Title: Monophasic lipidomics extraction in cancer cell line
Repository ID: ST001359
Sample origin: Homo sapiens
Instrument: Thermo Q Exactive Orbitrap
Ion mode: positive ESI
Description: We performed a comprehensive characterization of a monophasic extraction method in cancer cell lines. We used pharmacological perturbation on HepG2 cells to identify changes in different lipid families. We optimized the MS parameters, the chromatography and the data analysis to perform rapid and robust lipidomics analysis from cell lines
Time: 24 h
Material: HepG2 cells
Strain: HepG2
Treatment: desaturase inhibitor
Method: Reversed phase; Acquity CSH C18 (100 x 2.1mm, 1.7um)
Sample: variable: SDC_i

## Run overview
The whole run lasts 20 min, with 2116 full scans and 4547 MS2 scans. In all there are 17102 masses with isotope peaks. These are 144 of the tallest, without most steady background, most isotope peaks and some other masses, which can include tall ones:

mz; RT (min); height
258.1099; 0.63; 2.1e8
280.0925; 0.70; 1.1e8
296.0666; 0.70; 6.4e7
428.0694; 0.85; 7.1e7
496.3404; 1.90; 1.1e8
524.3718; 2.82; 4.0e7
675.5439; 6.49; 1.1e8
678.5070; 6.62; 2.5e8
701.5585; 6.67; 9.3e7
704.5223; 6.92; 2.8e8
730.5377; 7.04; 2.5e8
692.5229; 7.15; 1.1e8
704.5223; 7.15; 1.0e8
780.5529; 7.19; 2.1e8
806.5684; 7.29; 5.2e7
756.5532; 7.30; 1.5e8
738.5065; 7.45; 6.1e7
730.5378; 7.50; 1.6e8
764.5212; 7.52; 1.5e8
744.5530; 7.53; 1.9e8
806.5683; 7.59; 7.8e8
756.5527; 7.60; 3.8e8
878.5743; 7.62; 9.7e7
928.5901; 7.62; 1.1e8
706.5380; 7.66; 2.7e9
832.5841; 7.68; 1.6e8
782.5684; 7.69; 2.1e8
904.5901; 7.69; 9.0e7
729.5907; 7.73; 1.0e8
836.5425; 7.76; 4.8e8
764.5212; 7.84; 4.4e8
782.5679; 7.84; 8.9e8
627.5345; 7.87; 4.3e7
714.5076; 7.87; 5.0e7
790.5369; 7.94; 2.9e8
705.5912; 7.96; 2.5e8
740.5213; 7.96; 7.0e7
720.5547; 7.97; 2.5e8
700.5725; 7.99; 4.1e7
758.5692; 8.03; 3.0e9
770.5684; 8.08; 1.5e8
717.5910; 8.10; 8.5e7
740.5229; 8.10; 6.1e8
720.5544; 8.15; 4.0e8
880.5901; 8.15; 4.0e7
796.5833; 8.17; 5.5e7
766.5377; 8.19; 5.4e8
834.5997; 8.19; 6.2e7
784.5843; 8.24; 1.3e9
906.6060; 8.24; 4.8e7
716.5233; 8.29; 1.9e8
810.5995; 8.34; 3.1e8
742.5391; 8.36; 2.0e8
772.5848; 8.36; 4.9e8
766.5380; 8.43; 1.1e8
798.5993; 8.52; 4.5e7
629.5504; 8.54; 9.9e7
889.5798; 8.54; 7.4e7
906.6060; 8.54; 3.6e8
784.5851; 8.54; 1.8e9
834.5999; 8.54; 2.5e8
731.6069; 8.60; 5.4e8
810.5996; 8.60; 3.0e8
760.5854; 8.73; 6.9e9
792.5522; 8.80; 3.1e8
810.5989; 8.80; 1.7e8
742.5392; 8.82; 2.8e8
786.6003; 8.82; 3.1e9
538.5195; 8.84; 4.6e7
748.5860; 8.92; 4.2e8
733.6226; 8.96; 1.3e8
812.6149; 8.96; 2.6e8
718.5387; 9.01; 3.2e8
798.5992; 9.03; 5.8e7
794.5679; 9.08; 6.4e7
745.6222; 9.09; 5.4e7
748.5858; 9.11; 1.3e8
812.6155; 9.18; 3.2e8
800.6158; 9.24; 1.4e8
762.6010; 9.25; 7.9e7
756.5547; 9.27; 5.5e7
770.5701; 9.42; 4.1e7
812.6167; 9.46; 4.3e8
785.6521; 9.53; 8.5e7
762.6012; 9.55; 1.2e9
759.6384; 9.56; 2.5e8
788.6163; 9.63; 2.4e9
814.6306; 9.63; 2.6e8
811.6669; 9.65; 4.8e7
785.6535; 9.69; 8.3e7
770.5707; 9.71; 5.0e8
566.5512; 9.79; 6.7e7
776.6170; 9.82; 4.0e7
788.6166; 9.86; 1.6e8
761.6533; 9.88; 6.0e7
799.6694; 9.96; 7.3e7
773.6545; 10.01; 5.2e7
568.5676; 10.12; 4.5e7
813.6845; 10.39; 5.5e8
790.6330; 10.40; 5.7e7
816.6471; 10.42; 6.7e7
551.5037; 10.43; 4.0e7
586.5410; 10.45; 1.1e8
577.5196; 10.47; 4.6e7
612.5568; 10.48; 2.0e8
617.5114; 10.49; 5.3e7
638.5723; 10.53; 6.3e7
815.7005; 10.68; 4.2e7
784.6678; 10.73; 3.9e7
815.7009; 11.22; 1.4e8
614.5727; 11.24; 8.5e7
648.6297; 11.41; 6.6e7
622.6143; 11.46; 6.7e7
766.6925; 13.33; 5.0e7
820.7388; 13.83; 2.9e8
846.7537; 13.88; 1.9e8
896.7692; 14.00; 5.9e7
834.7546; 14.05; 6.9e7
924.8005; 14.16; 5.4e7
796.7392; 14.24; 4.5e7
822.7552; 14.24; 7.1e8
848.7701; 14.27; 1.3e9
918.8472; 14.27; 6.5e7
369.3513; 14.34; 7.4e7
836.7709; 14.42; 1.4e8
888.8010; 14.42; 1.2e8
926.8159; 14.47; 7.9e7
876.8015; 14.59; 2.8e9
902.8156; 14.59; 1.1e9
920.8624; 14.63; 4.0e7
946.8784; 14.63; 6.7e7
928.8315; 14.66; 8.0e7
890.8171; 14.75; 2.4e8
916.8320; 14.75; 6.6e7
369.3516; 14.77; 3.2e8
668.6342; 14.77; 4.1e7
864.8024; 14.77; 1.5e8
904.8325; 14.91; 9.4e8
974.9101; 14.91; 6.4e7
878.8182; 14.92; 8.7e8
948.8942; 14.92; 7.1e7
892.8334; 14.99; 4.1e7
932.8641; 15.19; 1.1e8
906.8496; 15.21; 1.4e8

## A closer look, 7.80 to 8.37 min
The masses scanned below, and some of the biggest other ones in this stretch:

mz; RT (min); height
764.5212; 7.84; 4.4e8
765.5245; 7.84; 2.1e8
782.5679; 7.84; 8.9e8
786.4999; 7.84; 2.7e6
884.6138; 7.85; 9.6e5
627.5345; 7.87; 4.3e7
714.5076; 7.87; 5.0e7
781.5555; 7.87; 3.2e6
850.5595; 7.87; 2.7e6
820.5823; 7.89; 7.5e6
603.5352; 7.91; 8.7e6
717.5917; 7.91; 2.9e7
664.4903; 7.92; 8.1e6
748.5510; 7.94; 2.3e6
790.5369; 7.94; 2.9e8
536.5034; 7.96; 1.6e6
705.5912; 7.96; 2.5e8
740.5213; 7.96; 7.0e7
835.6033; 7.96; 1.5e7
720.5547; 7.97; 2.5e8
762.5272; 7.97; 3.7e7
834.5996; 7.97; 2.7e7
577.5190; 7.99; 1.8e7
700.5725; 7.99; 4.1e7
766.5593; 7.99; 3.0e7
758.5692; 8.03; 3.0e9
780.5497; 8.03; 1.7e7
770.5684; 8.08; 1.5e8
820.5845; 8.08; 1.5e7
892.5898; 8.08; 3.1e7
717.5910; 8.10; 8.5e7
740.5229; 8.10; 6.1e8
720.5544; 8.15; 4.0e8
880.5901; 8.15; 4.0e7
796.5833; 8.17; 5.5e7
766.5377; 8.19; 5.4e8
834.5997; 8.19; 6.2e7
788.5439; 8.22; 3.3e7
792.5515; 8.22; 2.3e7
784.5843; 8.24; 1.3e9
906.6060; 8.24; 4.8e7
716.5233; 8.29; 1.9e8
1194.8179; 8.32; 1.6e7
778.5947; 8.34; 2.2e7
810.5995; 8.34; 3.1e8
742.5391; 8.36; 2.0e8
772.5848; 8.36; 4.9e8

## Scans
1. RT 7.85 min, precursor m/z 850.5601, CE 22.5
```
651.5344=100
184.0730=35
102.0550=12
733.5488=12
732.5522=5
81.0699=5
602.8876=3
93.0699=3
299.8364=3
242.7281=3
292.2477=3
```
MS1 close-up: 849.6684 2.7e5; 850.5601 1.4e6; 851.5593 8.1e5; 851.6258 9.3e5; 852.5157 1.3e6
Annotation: Fragments: 184.0730 C5H15NO4P+, 102.0550 C4H8NO2+. [M+H]+ of C47H80NO10P; a weak lead is CCC=CCC=CCC=CCC=CCC=CCC=CCCC(=O)OC(COC(=O)CCCCCCCCCCCCCCCCC)COP(=O)(O)OCCNCC(=O)O or something close to it. Confidence 0.62. Likely class: Glycerophospholipids.

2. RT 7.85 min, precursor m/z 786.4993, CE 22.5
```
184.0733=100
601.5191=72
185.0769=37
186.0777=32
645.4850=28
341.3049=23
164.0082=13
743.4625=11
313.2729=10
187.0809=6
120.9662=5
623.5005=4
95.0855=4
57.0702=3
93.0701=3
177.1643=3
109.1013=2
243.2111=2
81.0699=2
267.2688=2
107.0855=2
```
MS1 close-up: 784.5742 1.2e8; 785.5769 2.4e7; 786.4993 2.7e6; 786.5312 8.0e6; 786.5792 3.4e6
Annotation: Assigned ions: 743.4625 C41H69NaO8P+, 341.3049 C21H41O3+, 313.2729 C19H37O3+, 164.0082 C2H8NNaO4P+. Best ion formula, uncertain: C43H74NNaO8P+. Confidence 0.66. The spectrum may be mixed.

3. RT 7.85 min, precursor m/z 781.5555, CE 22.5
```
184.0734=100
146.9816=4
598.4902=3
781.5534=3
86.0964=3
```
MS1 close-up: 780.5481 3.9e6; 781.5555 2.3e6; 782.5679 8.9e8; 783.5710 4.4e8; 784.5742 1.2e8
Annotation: The ion is C42H80NNaO8P+. What was isolated is the M+1 isotope of that ion. Confidence 0.97.

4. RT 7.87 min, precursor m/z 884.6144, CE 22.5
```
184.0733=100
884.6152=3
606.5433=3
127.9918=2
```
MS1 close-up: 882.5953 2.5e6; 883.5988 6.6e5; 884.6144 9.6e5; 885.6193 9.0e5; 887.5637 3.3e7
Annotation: Best ion formula, uncertain: C52H87NO8P+. Confidence 0.82.

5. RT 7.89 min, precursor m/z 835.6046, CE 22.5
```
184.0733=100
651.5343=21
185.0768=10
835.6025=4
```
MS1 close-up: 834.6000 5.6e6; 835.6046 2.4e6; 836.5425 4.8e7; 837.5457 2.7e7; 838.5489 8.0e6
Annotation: Likely the lipid PC 40:6 (C48H84NO8P, [M+H]+). What was isolated is the M+1 isotope of that ion. Confidence 0.81.

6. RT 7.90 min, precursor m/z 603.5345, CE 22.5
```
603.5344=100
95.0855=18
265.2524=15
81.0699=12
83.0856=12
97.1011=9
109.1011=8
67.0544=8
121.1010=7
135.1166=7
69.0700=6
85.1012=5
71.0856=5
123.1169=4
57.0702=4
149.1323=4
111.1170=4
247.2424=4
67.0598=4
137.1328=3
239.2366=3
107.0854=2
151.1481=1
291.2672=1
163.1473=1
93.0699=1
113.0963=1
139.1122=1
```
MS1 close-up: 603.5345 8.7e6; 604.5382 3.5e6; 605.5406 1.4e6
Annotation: Fragment formulas: 265.2524 C18H33O+, 95.0855 C7H11+, 81.0699 C6H9+. The ion is C39H71O4+. Confidence 1.00.

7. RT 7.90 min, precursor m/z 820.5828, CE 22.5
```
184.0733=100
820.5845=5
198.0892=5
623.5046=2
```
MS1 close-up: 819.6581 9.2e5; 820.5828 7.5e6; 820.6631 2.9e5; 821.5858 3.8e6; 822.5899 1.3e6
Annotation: Fragments: 198.0892 C6H17NO4P+, 184.0733 C5H15NO4P+. Best ion formula, uncertain: C47H83NO8P+. Confidence 0.57.

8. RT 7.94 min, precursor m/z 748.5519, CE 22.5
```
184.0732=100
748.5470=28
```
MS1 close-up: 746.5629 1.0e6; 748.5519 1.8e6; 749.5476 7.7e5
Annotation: Best ion formula, uncertain: C40H79NO9P+. A better scan would help confirm this. Confidence 0.81.

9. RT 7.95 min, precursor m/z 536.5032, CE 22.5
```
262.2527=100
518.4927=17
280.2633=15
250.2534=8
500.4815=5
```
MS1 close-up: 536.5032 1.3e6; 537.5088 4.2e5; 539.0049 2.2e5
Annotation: Assigned product ions: 518.4927 C34H64NO2+, 500.4815 C34H62NO+, 280.2633 C18H34NO+, 262.2527 C18H32N+, 250.2534 C17H32N+. A weak lead: Cer 34:2;O2, C34H65NO3, [M+H]+. Confidence 0.53.

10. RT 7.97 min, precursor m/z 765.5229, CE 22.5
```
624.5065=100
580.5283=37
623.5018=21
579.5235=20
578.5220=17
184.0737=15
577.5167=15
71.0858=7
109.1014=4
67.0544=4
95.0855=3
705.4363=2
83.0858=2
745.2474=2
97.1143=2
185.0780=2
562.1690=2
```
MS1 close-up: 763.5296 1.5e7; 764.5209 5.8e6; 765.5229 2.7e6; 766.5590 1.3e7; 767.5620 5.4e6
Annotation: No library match. Formula: undetermined. Neutral losses: C2H8NO4P to 624.5065. Low-mass fragments fit 71.0858 C5H11+.

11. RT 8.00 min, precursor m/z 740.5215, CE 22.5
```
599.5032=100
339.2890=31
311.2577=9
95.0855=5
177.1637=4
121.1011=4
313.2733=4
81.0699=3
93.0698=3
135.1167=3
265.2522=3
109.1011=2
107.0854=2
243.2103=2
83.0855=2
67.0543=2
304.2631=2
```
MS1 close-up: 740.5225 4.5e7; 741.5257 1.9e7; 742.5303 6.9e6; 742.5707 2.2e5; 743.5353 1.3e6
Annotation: Assigned ions: 599.5032 C39H67O4+, 339.2890 C21H39O3+. PE 36:4, C41H74NO8P, [M+H]+; phosphatidylethanolamine by its class-specific fragments.

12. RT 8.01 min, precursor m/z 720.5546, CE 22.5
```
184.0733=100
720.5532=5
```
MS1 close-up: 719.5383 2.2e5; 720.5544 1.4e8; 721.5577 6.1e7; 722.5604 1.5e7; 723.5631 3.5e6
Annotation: The ion is C39H79NO8P+. Confidence 0.99. Likely class: Glycerophospholipids.

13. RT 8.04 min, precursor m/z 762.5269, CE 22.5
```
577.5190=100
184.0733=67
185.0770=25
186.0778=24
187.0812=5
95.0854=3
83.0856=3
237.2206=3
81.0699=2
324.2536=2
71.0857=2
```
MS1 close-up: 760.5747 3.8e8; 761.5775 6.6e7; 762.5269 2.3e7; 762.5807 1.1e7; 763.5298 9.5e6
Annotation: Fragments are those of a phosphatidylserine. Mass fits PS 34:1, C40H76NO10P, as [M+H]+.

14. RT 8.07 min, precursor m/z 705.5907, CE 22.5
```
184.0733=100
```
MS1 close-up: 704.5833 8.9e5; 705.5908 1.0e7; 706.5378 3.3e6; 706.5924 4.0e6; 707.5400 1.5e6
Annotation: The ion is C39H82N2O6P+. Confidence 0.97. Likely class: Sphingolipids.

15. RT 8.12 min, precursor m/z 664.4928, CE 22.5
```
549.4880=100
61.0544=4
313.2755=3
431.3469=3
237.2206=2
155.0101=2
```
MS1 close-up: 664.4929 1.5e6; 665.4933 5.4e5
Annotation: The ion is C35H71NO8P+. Confidence 1.00. Likely class: Glycerophospholipids.

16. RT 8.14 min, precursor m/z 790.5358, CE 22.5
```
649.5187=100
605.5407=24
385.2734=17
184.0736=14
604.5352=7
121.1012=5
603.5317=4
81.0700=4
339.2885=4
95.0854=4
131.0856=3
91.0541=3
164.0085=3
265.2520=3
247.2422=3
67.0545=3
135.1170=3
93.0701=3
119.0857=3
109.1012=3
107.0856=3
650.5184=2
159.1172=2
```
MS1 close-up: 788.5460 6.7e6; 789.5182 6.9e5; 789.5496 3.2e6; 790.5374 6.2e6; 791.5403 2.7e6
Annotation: Fragment formulas: 603.5317 C39H71O4+, 184.0736 C5H15NO4P+, 121.1012 C9H13+. The ion is C45H77NO8P+. Confidence 1.00. Likely class: Glycerophospholipids.

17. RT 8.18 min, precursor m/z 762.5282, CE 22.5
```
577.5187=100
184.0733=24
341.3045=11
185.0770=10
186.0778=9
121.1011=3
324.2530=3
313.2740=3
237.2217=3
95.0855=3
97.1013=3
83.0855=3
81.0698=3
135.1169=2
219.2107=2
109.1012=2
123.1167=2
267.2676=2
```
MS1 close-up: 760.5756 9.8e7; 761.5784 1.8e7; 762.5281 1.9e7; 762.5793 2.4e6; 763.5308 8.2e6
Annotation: Fragment formulas: 577.5187 C37H69O4+, 341.3045 C21H41O3+. Level 3: PS 34:1 | C40H76NO10P | [M+H]+.

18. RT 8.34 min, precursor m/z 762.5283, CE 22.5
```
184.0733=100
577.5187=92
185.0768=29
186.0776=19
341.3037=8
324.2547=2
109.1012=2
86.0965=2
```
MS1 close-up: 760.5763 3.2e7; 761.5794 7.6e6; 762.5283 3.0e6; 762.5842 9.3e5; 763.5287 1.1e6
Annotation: Fragment formulas: 577.5187 C37H69O4+, 341.3037 C21H41O3+. Fragments are those of a phosphatidylserine. Mass fits PS 34:1, C40H76NO10P, as [M+H]+.

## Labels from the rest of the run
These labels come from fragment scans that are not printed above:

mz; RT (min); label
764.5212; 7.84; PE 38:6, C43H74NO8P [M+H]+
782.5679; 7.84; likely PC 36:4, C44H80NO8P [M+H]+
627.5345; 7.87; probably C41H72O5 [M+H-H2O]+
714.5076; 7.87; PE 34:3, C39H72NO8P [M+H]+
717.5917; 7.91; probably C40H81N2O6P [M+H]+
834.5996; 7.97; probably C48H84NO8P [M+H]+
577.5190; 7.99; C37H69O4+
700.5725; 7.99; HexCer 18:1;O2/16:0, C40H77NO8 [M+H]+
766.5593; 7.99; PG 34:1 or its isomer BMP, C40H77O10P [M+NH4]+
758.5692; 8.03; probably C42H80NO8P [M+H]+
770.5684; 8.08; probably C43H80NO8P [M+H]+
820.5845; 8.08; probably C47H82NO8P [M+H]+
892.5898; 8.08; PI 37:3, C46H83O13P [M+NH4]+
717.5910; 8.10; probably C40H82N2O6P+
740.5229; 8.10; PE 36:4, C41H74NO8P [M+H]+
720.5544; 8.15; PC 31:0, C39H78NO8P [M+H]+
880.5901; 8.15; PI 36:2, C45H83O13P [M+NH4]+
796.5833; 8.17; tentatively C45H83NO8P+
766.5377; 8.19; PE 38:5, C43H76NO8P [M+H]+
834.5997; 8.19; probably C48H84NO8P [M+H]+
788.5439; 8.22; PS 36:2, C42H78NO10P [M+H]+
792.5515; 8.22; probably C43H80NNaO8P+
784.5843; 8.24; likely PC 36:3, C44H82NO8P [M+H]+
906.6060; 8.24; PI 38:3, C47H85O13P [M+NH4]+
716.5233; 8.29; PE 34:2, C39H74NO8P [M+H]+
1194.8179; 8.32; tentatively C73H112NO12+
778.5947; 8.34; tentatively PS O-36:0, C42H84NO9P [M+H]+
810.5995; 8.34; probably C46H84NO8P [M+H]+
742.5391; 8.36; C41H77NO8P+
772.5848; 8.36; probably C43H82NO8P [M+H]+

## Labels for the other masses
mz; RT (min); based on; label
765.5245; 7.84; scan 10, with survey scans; probably an isotope peak of 764.5212
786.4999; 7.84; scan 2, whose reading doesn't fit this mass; no label
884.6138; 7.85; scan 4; tentatively C52H87NO8P+
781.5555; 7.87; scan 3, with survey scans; probably an isotope peak of 780.5487
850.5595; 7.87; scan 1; tentatively CCC=CCC=CCC=CCC=CCC=CCC=CCCC(=O)OC(COC(=O)CCCCCCCCCCCCCCCCC)COP(=O)(O)OCCNCC(=O)O or an isomer, C47H80NO10P [M+H]+
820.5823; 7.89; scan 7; tentatively C47H83NO8P+
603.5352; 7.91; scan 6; C39H71O4+
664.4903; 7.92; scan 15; C35H71NO8P+
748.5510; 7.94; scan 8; tentatively C40H79NO9P+
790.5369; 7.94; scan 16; C45H77NO8P+
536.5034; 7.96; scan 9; tentatively Cer 34:2;O2, C34H65NO3 [M+H]+
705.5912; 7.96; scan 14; C39H82N2O6P+
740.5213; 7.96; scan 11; PE 36:4, C41H74NO8P [M+H]+
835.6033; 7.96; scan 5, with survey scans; probably an isotope peak of 834.5996
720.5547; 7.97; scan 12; C39H79NO8P+
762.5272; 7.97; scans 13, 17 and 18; PS 34:1, C40H76NO10P [M+H]+
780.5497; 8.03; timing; probably [M+Na]+ of the molecule that gives 758.5692 (C42H80NO8P)

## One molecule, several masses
- At 8.03 min, 2 masses probably come from one molecule, C42H80NO8P: 758.5692 [M+H]+ and 780.5497 [M+Na]+.